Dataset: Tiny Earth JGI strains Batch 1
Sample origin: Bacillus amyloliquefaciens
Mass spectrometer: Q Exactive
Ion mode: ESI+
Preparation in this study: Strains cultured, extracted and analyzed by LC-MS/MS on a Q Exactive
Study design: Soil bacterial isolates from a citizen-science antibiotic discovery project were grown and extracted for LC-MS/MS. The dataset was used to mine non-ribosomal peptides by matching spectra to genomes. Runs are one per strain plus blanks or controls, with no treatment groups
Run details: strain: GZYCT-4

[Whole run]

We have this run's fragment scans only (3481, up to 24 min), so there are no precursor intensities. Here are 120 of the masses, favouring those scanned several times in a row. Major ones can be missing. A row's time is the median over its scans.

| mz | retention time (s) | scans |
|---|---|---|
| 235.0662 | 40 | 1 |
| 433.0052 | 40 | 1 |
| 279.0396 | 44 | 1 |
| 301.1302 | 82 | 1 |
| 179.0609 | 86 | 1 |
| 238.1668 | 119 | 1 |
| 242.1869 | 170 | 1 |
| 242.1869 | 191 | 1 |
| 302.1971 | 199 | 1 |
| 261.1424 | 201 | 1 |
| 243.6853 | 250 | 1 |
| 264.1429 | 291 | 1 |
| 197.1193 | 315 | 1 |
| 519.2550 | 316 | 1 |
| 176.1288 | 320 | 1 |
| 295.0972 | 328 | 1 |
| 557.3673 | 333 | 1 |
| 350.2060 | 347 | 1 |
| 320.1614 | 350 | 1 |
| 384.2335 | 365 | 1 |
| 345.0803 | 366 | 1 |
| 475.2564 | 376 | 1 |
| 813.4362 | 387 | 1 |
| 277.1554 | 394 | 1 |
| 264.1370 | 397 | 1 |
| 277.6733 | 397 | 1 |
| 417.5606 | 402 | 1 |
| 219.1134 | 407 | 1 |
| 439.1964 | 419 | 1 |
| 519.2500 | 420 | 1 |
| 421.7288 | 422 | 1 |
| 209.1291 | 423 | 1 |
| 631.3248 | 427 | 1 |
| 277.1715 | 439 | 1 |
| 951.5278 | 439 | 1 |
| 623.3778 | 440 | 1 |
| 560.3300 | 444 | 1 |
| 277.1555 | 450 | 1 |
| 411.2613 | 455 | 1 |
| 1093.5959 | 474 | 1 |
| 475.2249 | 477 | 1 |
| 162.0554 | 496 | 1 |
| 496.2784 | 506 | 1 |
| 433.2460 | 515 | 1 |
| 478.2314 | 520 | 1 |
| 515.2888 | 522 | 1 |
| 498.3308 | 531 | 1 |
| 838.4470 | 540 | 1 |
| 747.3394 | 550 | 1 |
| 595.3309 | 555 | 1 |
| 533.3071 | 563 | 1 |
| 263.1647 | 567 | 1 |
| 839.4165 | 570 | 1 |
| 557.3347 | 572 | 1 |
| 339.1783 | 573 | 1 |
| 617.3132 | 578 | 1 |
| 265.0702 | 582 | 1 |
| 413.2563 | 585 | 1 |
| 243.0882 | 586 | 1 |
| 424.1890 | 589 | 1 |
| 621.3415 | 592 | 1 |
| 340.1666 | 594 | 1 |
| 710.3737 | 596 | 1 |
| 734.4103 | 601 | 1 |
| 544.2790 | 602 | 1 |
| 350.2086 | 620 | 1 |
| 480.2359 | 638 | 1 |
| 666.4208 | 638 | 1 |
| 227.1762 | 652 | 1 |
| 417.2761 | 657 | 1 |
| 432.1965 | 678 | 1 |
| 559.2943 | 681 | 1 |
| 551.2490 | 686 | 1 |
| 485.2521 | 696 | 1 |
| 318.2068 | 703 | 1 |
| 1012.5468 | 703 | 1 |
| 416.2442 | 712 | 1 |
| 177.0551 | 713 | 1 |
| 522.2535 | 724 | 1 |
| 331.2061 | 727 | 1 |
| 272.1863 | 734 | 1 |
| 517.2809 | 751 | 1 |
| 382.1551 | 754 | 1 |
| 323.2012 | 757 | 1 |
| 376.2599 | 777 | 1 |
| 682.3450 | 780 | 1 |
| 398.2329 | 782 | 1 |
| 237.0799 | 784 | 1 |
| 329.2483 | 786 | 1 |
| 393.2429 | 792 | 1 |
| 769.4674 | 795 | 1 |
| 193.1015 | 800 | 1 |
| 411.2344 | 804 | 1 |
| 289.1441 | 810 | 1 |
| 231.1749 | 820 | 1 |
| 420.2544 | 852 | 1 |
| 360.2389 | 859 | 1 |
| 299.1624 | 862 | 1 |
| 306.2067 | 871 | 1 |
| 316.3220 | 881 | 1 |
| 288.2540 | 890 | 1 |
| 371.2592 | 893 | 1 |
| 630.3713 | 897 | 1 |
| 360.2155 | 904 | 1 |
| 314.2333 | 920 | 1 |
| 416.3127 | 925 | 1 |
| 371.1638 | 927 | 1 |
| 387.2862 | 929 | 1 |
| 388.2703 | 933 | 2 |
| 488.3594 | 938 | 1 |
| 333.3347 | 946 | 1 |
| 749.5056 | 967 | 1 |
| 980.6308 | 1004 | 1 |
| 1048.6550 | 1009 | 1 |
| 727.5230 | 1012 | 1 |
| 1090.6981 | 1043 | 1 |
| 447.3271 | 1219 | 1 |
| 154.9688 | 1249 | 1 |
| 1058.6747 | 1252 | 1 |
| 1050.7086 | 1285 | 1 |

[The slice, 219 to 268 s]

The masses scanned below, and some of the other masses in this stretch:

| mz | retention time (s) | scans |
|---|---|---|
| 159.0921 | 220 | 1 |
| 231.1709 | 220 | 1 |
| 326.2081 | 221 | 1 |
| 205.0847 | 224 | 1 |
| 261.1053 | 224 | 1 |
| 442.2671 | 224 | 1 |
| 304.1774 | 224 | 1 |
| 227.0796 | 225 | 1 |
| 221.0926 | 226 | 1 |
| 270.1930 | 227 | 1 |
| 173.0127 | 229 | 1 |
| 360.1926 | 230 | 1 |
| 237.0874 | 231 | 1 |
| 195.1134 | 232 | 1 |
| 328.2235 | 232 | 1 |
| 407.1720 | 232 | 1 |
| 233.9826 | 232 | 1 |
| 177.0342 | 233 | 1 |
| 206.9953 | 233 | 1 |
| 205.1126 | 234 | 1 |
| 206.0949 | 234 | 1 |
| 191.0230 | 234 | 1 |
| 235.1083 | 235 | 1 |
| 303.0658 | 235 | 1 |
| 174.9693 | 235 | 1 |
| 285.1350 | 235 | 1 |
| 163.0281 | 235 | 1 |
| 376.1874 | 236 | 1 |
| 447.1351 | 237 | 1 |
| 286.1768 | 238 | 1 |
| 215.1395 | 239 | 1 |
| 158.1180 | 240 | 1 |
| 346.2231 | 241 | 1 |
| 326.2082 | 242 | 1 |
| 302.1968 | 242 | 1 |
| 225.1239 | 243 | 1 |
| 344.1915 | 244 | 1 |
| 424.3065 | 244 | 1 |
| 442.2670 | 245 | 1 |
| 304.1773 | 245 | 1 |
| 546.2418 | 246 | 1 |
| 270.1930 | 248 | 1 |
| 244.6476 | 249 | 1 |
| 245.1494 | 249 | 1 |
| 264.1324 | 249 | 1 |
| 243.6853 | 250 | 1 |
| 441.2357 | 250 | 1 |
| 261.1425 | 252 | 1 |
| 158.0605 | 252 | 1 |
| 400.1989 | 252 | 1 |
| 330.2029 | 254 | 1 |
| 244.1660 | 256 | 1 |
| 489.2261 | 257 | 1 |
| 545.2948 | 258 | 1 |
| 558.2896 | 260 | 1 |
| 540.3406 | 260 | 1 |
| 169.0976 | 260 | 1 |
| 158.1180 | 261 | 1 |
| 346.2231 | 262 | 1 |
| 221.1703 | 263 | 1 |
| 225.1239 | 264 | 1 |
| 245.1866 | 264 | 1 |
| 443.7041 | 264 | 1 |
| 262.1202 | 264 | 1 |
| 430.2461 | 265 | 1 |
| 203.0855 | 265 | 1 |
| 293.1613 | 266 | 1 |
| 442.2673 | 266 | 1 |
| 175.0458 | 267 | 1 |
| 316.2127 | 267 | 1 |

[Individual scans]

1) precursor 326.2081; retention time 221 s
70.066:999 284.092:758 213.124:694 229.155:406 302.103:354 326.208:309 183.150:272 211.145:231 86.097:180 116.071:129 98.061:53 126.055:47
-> [M+H]+ of C16H27N3O4; a weak lead is Ile-Pro-Pro, CCC(C)C(N)C(=O)N1CCCC1C(=O)N1CCCC1C(=O)O or something close to it. Class: Polypeptides.
Assigned peaks:
  326.208 precursor
  229.155 C11H21N2O3+ (loss of C5H7NO)
  213.124 C10H17N2O3+
  211.145 C11H19N2O2+
  183.150 C10H19N2O+
  126.055 C6H8NO2+
  116.071 C5H10NO2+
  98.061 C5H8NO+
  86.097 C5H12N+
  70.066 C4H8N+

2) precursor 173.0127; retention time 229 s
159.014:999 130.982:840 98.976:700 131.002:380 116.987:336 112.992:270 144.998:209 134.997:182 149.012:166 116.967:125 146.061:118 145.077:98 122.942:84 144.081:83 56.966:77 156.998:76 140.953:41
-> Losses from the precursor: C2H2O to 131.002, C2H4O2 to 112.992. No formula scored well. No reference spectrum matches.

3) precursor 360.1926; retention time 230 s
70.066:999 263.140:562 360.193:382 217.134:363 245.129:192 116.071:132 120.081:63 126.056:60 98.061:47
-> [M+H]+ of C19H25N3O4; a weak lead is Pro-Pro-Phe, O=C(O)C(Cc1ccccc1)NC(=O)C1CCCN1C(=O)C1CCCN1 or something close to it. Class: Polypeptides.
Ranked candidates for C19H25N3O4 [M+H]+:
  Pro-Pro-Phe, O=C(O)C(Cc1ccccc1)NC(=O)C1CCCN1C(=O)C1CCCN1: 0.35
  Pro-Phe-Pro, O=C(NC(Cc1ccccc1)C(=O)N1CCCC1C(=O)O)C1CCCN1: 0.04
  something else: 0.61
Assigned peaks:
  360.193 precursor
  263.140 C14H19N2O3+ (loss of C5H7NO)
  245.129 C14H17N2O2+
  217.134 C13H17N2O+
  126.056 C6H8NO2+
  120.081 C8H10N+
  116.071 C5H10NO2+
  98.061 C5H8NO+
  70.066 C4H8N+

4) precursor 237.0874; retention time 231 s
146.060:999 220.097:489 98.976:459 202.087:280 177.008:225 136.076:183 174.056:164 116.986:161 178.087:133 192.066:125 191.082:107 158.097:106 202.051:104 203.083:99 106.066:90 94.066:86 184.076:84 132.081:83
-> [M+H]+ of C11H12N2O4; probably Formylkynurenine, NC(CC(=O)c1ccccc1NC=O)C(=O)O or a near isomer.
Ranked candidates for C11H12N2O4 [M+H]+:
  Formylkynurenine, NC(CC(=O)c1ccccc1NC=O)C(=O)O: 0.49
  O=C(O)C1CC2(O)c3ccccc3NC2(O)N1: 0.05
  3-(3-hydroxy-2-oxo-2,3-dihydro-1H-indol-3-yl)-alanine, NC(CC1(O)C(=O)Nc2ccccc21)C(=O)O: 0.05
  something else: 0.41
Assigned peaks:
  202.051 C11H8NO3+ (loss of H2O + NH3)
  192.066 C10H10NO3+ (loss of CH3NO)
  191.082 C10H11N2O2+ (loss of CH2O2)
  178.087 C10H12NO2+ (loss of CHNO2)
  174.056 C10H8NO2+ (loss of CH5NO2)
  146.060 C9H8NO+ (loss of C2H5NO3)
  136.076 C8H10NO+
  132.081 C9H10N+
  106.066 C7H8N+
  94.066 C6H8N+

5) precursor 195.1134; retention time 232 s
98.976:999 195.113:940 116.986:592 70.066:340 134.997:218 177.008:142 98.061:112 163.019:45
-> Tentative composition C10H15N2O2+. Some main peaks are unassigned, so the spectrum may be mixed.

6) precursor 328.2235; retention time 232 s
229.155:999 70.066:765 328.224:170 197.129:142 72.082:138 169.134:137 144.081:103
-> [M+H]+ of C16H29N3O4; a weak lead is Diprotin B, CC(C)CC(NC(=O)C1CCCN1C(=O)C(N)C(C)C)C(=O)O or something close to it. Class: Carboxylic acids and derivatives.
Ranked candidates for C16H29N3O4 [M+H]+:
  Diprotin B, CC(C)CC(NC(=O)C1CCCN1C(=O)C(N)C(C)C)C(=O)O: 0.30
  CCC(C)C(NC(=O)C1CCCN1C(=O)C(N)C(C)C)C(=O)O: 0.11
  something else: 0.59
Assigned peaks:
  328.224 precursor
  229.155 C11H21N2O3+ (loss of C5H9NO)
  197.129 C10H17N2O2+
  169.134 C9H17N2O+
  144.081 C10H10N+
  72.082 C4H10N+
  70.066 C4H8N+

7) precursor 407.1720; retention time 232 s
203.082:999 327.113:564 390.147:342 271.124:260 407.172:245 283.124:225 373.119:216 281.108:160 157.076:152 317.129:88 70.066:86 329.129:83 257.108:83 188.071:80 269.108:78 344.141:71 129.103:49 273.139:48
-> [M+H]+ of C22H22N4O4; best candidate, uncertain: NC(Cc1c(-c2[nH]c3ccccc3c2CC(N)C(=O)O)[nH]c2ccccc12)C(=O)O.
Ranked candidates for C22H22N4O4 [M+H]+:
  NC(Cc1c(-c2[nH]c3ccccc3c2CC(N)C(=O)O)[nH]c2ccccc12)C(=O)O: 0.52
  NC(Cc1cn(C2(CC(N)C(=O)O)C=Nc3ccccc32)c2ccccc12)C(=O)O: 0.04
  something else: 0.44
Assigned peaks:
  407.172 precursor
  390.147 C22H20N3O4+ (loss of NH3)
  344.141 C21H18N3O2+ (loss of CH5NO2)
  329.129 C21H17N2O2+ (loss of CH6N2O2)
  317.129 C20H17N2O2+ (loss of C2H6N2O2)
  283.124 C20H15N2+
  281.108 C20H13N2+
  273.139 C19H17N2+
  271.124 C19H15N2+
  269.108 C19H13N2+
  257.108 C18H13N2+
  203.082 C11H11N2O2+
  188.071 C11H10NO2+
  157.076 C10H9N2+
  129.103 C6H13N2O+
  70.066 C4H8N+

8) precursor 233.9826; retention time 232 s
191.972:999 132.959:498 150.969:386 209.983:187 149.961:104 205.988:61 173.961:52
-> Reads as inorganic or metal-containing ion.

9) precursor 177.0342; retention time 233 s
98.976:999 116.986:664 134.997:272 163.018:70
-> Likely calcium adduct ion: CaC7H9N2O+.

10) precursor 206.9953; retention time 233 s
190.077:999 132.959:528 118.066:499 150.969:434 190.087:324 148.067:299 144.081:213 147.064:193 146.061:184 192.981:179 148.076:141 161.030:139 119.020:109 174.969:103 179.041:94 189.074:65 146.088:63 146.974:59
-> Losses from the precursor: CH4O to 174.969. No formula scored well. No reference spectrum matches.

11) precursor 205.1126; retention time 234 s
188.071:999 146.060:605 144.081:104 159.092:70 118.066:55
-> No formula scored well. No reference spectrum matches.

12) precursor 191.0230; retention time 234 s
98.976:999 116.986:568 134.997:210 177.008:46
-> Likely calcium adduct ion: CaC5H11O5+.

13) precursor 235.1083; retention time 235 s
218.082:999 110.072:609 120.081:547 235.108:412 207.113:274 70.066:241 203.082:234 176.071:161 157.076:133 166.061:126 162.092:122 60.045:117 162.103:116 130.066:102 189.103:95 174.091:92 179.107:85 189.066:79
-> Ion C12H15N2O3+, likely [M+H]+ of C12H14N2O3; structure open. Class: Carboxylic acids and derivatives.
Ranked candidates for C12H14N2O3 [M+H]+:
  CYCLO(-PHE-SER), O=C1NC(Cc2ccccc2)C(=O)NC1CO: 0.26
  something else: 0.74
Assigned peaks:
  235.108 precursor
  218.082 C12H12NO3+ (loss of NH3)
  207.113 C11H15N2O2+ (loss of CO)
  203.082 C11H11N2O2+ (loss of CH4O)
  189.103 C11H13N2O+ (loss of CH2O2)
  189.066 C10H9N2O2+ (loss of C2H6O)
  179.107 C11H15O2+ (loss of CN2O)
  176.071 C10H10NO2+ (loss of C2H5NO)
  174.091 C11H12NO+ (loss of CH3NO2)
  162.092 C10H12NO+ (loss of C2H3NO2)
  157.076 C10H9N2+ (loss of C2H6O3)
  130.066 C9H8N+
  120.081 C8H10N+
  70.066 C4H8N+
  60.045 C2H6NO+

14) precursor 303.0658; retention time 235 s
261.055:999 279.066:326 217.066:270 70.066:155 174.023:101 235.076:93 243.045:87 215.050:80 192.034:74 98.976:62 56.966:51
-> Likely calcium adduct ion: CaC13H15N2O4+. This scan alone may not settle the call.

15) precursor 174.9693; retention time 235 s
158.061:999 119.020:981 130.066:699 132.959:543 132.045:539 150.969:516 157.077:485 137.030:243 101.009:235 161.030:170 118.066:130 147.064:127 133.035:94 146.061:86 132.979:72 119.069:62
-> Reads as inorganic or metal-containing ion. This scan alone may not settle the call.

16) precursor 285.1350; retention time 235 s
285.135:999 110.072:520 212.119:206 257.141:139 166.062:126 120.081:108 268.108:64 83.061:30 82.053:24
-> [M+H]+ of C15H16N4O2; probably CYCLO(-HIS-PHE), O=C1NC(Cc2cnc[nH]2)C(=O)NC1Cc1ccccc1 or a near isomer. Class: Carboxylic acids and derivatives.
Assigned peaks:
  285.135 precursor
  268.108 C15H14N3O2+ (loss of NH3)
  257.141 C14H17N4O+ (loss of CO)
  212.119 C13H14N3+ (loss of C2H3NO2)
  166.062 C7H8N3O2+
  120.081 C8H10N+
  110.072 C5H8N3+
  83.061 C4H7N2+

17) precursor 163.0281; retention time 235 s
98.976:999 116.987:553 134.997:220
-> Reads as inorganic or metal-containing ion.

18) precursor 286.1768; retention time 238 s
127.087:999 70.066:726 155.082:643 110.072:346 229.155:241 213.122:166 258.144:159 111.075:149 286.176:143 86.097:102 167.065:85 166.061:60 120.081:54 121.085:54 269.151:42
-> Ion C13H24N3O4+, likely [M+H]+ of C13H23N3O4; structure open. Class: Polypeptides.
Ranked candidates for C13H23N3O4 [M+H]+:
  Gly-Pro-Leu, CC(C)CC(NC(=O)C1CCCN1C(=O)CN)C(=O)O: 0.21
  Gly-Pro-Ile, CCC(C)C(NC(=O)C1CCCN1C(=O)CN)C(=O)O: 0.19
  something else: 0.60
Assigned peaks:
  286.176 precursor
  269.151 C13H21N2O4+ (loss of NH3)
  229.155 C11H21N2O3+ (loss of C2H3NO)
  155.082 C7H11N2O2+
  127.087 C6H11N2O+
  120.081 C8H10N+
  110.072 C5H8N3+
  86.097 C5H12N+
  70.066 C4H8N+

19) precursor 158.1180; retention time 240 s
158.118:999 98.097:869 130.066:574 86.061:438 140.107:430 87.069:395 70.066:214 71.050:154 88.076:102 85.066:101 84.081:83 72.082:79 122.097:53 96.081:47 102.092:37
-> Ion C8H16NO2+, likely [M+H]+ of C8H15NO2; structure open.
Assigned peaks:
  158.118 precursor
  140.107 C8H14NO+ (loss of H2O)
  122.097 C8H12N+ (loss of 2 H2O)
  102.092 C5H12NO+ (loss of C3H4O)
  98.097 C6H12N+ (loss of C2H4O2)
  96.081 C6H10N+ (loss of C2H6O2)
  88.076 C4H10NO+ (loss of C4H6O)
  86.061 C4H8NO+ (loss of C4H8O)
  85.066 C5H9O+ (loss of C3H7NO)
  84.081 C5H10N+ (loss of C3H6O2)
  72.082 C4H10N+ (loss of C4H6O2)
  71.050 C4H7O+ (loss of C4H9NO)
  70.066 C4H8N+ (loss of C4H8O2)

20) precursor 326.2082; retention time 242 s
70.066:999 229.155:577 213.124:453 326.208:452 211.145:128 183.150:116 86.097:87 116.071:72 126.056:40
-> [M+H]+ of C16H27N3O4; a weak lead is Ile-Pro-Pro, CCC(C)C(N)C(=O)N1CCCC1C(=O)N1CCCC1C(=O)O or something close to it. Class: Polypeptides.
Assigned peaks:
  326.208 precursor
  229.155 C11H21N2O3+ (loss of C5H7NO)
  213.124 C10H17N2O3+
  211.145 C11H19N2O2+
  183.150 C10H19N2O+
  126.056 C6H8NO2+
  116.071 C5H10NO2+
  86.097 C5H12N+
  70.066 C4H8N+

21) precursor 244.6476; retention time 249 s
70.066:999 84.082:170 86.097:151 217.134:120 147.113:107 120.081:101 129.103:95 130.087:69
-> No formula scored well. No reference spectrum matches.

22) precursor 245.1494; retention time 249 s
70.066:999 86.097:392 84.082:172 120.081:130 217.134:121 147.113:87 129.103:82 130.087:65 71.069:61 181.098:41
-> Small ions: 147.113 C6H15N2O2+, 130.087 C6H12NO2+, 129.103 C6H13N2O+, 86.097 C5H12N+, 84.082 C5H10N+. Possible markers: 86.097 (leucine or isoleucine immonium), 84.082 (lysine or pipecolate immonium). No formula scored well. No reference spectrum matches.

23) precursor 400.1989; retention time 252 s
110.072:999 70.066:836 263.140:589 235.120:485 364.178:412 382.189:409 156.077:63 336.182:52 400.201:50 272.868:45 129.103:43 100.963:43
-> [M+H]+ of C20H25N5O4; probably NC(Cc1cnc[nH]1)C(=O)N1CCCC1C(=O)NC(Cc1ccccc1)C(=O)O or a near isomer. Class: Polypeptides.
Assigned peaks:
  400.201 precursor
  382.189 C20H24N5O3+ (loss of H2O)
  364.178 C20H22N5O2+ (loss of 2 H2O)
  336.182 C19H22N5O+ (loss of CH2O2 + H2O)
  263.140 C14H19N2O3+
  235.120 C11H15N4O2+
  156.077 C6H10N3O2+
  129.103 C6H13N2O+
  110.072 C5H8N3+
  70.066 C4H8N+

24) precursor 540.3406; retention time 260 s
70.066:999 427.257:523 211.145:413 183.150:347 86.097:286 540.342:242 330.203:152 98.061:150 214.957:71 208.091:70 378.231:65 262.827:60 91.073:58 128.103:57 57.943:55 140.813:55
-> [M+H]+ of C26H45N5O7; a weak lead is CCC(C)C(N)C(=O)N1CCCC1C(=O)N1CCCC1C(=O)NC(CC(C)C)C(=O)NC(C(=O)O)C(C)O or something close to it. Class: Polypeptides.
Ranked candidates for C26H45N5O7 [M+H]+:
  CCC(C)C(N)C(=O)N1CCCC1C(=O)N1CCCC1C(=O)NC(CC(C)C)C(=O)NC(C(=O)O)C(C)O: 0.28
  CCC(C)C(N)C(=O)N1CCCC1C(=O)N1CCCC1C(=O)NC(C(=O)NC(C(=O)O)C(C)O)C(C)CC (in silico): 0.03
  CC(C)CC(N)C(=O)N1CCCC1C(=O)N1CCCC1C(=O)NC(CC(C)C)C(=O)NC(C(=O)O)C(C)O (in silico): 0.03
  something else: 0.66
Assigned peaks:
  540.342 precursor
  427.257 C20H35N4O6+
  211.145 C11H19N2O2+
  183.150 C10H19N2O+
  98.061 C5H8NO+
  86.097 C5H12N+
  70.066 C4H8N+

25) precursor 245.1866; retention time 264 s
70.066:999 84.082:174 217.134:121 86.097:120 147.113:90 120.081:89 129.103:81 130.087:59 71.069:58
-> Ion C12H25N2O3+, likely [M+H]+ of C12H24N2O3; structure open. Class: Carboxylic acids and derivatives.
Ranked candidates for C12H24N2O3 [M+H]+:
  6-amino-2-(hexanoylamino)hexanoic acid, CCCCCC(=O)NC(CCCCN)C(=O)O: 0.11
  Ornithine-C7:0, CCCCCCC(=O)NC(CCCN)C(=O)O: 0.05
  something else: 0.84
Assigned peaks:
  147.113 C6H15N2O2+ (loss of C6H10O)
  130.087 C6H12NO2+
  129.103 C6H13N2O+
  120.081 C8H10N+
  86.097 C5H12N+
  84.082 C5H10N+
  70.066 C4H8N+

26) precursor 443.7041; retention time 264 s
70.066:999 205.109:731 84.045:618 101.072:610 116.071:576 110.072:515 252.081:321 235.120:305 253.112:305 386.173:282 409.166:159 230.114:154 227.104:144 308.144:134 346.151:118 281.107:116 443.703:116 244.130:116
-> Small ions: 116.071 C5H10NO2+, 110.072 C5H8N3+, 101.072 C4H9N2O+, 84.045 C4H6NO+. Possible markers: 110.072 (histidine immonium), 84.045 (glutamate or glutamine fragment). No formula scored well. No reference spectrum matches.

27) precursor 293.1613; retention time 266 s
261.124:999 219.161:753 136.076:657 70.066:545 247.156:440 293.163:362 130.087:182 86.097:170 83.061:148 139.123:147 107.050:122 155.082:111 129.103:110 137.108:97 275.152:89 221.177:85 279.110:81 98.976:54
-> Ion C14H21N4O3+, likely [M+H]+ of C14H20N4O3; structure open.
Assigned peaks:
  293.163 precursor
  275.152 C14H19N4O2+ (loss of H2O)
  247.156 C13H19N4O+ (loss of CH2O2)
  221.177 C12H21N4+ (loss of C2O3)
  219.161 C12H19N4+ (loss of C2H2O3)
  155.082 C7H11N2O2+
  139.123 C8H15N2+
  137.108 C8H13N2+
  136.076 C8H10NO+
  130.087 C6H12NO2+
  129.103 C6H13N2O+
  107.050 C7H7O+
  86.097 C5H12N+
  83.061 C4H7N2+
  70.066 C4H8N+

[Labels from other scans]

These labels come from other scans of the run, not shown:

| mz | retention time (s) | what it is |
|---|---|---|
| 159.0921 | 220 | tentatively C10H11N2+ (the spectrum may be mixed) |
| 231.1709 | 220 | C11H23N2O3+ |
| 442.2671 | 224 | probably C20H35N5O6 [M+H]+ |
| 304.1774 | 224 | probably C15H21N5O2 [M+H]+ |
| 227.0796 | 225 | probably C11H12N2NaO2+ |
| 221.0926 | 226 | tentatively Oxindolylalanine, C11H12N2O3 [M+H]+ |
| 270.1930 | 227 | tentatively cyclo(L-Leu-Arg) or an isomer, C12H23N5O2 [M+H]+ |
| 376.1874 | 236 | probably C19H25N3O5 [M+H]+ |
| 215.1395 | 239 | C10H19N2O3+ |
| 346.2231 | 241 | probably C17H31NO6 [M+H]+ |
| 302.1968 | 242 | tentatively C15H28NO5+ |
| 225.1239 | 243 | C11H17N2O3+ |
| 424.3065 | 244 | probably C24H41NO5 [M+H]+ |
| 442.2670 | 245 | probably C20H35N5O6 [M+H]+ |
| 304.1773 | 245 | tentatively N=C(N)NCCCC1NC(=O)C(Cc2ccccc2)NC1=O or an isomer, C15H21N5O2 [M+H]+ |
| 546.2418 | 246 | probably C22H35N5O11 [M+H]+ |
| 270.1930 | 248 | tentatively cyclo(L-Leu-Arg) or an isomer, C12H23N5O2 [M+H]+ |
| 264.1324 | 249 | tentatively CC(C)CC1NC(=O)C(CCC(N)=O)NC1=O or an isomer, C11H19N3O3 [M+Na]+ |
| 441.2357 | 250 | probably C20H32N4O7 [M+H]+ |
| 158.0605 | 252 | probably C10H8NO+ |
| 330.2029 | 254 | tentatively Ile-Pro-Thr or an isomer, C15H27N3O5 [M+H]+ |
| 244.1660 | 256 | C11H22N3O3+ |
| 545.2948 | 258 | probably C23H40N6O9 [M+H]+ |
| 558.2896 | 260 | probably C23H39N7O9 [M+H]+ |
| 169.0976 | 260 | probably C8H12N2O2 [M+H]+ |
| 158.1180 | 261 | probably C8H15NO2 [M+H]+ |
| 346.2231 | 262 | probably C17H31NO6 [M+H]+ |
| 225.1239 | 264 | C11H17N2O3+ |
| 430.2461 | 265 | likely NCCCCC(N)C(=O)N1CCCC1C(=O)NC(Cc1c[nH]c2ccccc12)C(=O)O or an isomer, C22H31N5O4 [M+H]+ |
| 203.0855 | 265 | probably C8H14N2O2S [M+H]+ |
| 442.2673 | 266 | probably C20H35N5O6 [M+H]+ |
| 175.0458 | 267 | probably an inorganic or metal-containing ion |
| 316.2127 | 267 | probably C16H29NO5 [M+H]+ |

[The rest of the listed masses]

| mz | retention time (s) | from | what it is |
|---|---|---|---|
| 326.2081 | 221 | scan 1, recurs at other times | tentatively Ile-Pro-Pro or an isomer, C16H27N3O4 [M+H]+ (perhaps background, or a peak's tail) |
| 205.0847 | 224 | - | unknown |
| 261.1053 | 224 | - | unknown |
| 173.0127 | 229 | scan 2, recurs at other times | unknown (perhaps background, or a peak's tail) |
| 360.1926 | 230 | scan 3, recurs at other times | tentatively Pro-Pro-Phe or an isomer, C19H25N3O4 [M+H]+ (perhaps background, or a peak's tail) |
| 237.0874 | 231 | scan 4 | likely Formylkynurenine or an isomer, C11H12N2O4 [M+H]+ |
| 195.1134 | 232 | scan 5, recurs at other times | tentatively C10H15N2O2+ (the spectrum may be mixed) (perhaps background, or a peak's tail) |
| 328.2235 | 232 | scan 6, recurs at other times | tentatively Diprotin B or an isomer, C16H29N3O4 [M+H]+ (perhaps background, or a peak's tail) |
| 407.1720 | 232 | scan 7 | tentatively NC(Cc1c(-c2[nH]c3ccccc3c2CC(N)C(=O)O)[nH]c2ccccc12)C(=O)O, C22H22N4O4 [M+H]+ |
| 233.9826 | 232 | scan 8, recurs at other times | probably an inorganic or metal-containing ion (perhaps background, or a peak's tail) |
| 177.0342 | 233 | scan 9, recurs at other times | probably a calcium adduct ion (perhaps background, or a peak's tail) |
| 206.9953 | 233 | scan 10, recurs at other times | unknown (perhaps background, or a peak's tail) |
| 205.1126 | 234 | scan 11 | unknown |
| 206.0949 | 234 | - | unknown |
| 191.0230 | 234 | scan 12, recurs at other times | probably a calcium adduct ion (perhaps background, or a peak's tail) |
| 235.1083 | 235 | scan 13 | probably C12H14N2O3 [M+H]+ |
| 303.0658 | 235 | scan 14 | probably a calcium adduct ion |
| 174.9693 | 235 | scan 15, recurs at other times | probably an inorganic or metal-containing ion (perhaps background, or a peak's tail) |
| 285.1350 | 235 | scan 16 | likely CYCLO(-HIS-PHE) or an isomer, C15H16N4O2 [M+H]+ |
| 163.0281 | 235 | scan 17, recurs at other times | probably an inorganic or metal-containing ion (perhaps background, or a peak's tail) |
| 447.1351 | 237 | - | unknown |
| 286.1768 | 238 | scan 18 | probably C13H23N3O4 [M+H]+ |
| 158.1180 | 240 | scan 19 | probably C8H15NO2 [M+H]+ |
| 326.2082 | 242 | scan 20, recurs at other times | tentatively Ile-Pro-Pro or an isomer, C16H27N3O4 [M+H]+ (perhaps background, or a peak's tail) |
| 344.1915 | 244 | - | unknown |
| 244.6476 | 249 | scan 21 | unknown |
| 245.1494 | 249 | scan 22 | unknown |
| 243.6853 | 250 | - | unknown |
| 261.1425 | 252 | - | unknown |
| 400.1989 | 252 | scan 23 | likely NC(Cc1cnc[nH]1)C(=O)N1CCCC1C(=O)NC(Cc1ccccc1)C(=O)O or an isomer, C20H25N5O4 [M+H]+ |
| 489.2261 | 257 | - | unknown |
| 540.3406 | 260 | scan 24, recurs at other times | tentatively CCC(C)C(N)C(=O)N1CCCC1C(=O)N1CCCC1C(=O)NC(CC(C)C)C(=O)NC(C(=O)O)C(C)O or an isomer, C26H45N5O7 [M+H]+ (perhaps background, or a peak's tail) |
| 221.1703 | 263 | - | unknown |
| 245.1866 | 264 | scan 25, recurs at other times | probably C12H24N2O3 [M+H]+ (perhaps background, or a peak's tail) |
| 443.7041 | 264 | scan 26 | unknown |
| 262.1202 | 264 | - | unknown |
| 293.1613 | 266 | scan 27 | probably C14H20N4O3 [M+H]+ |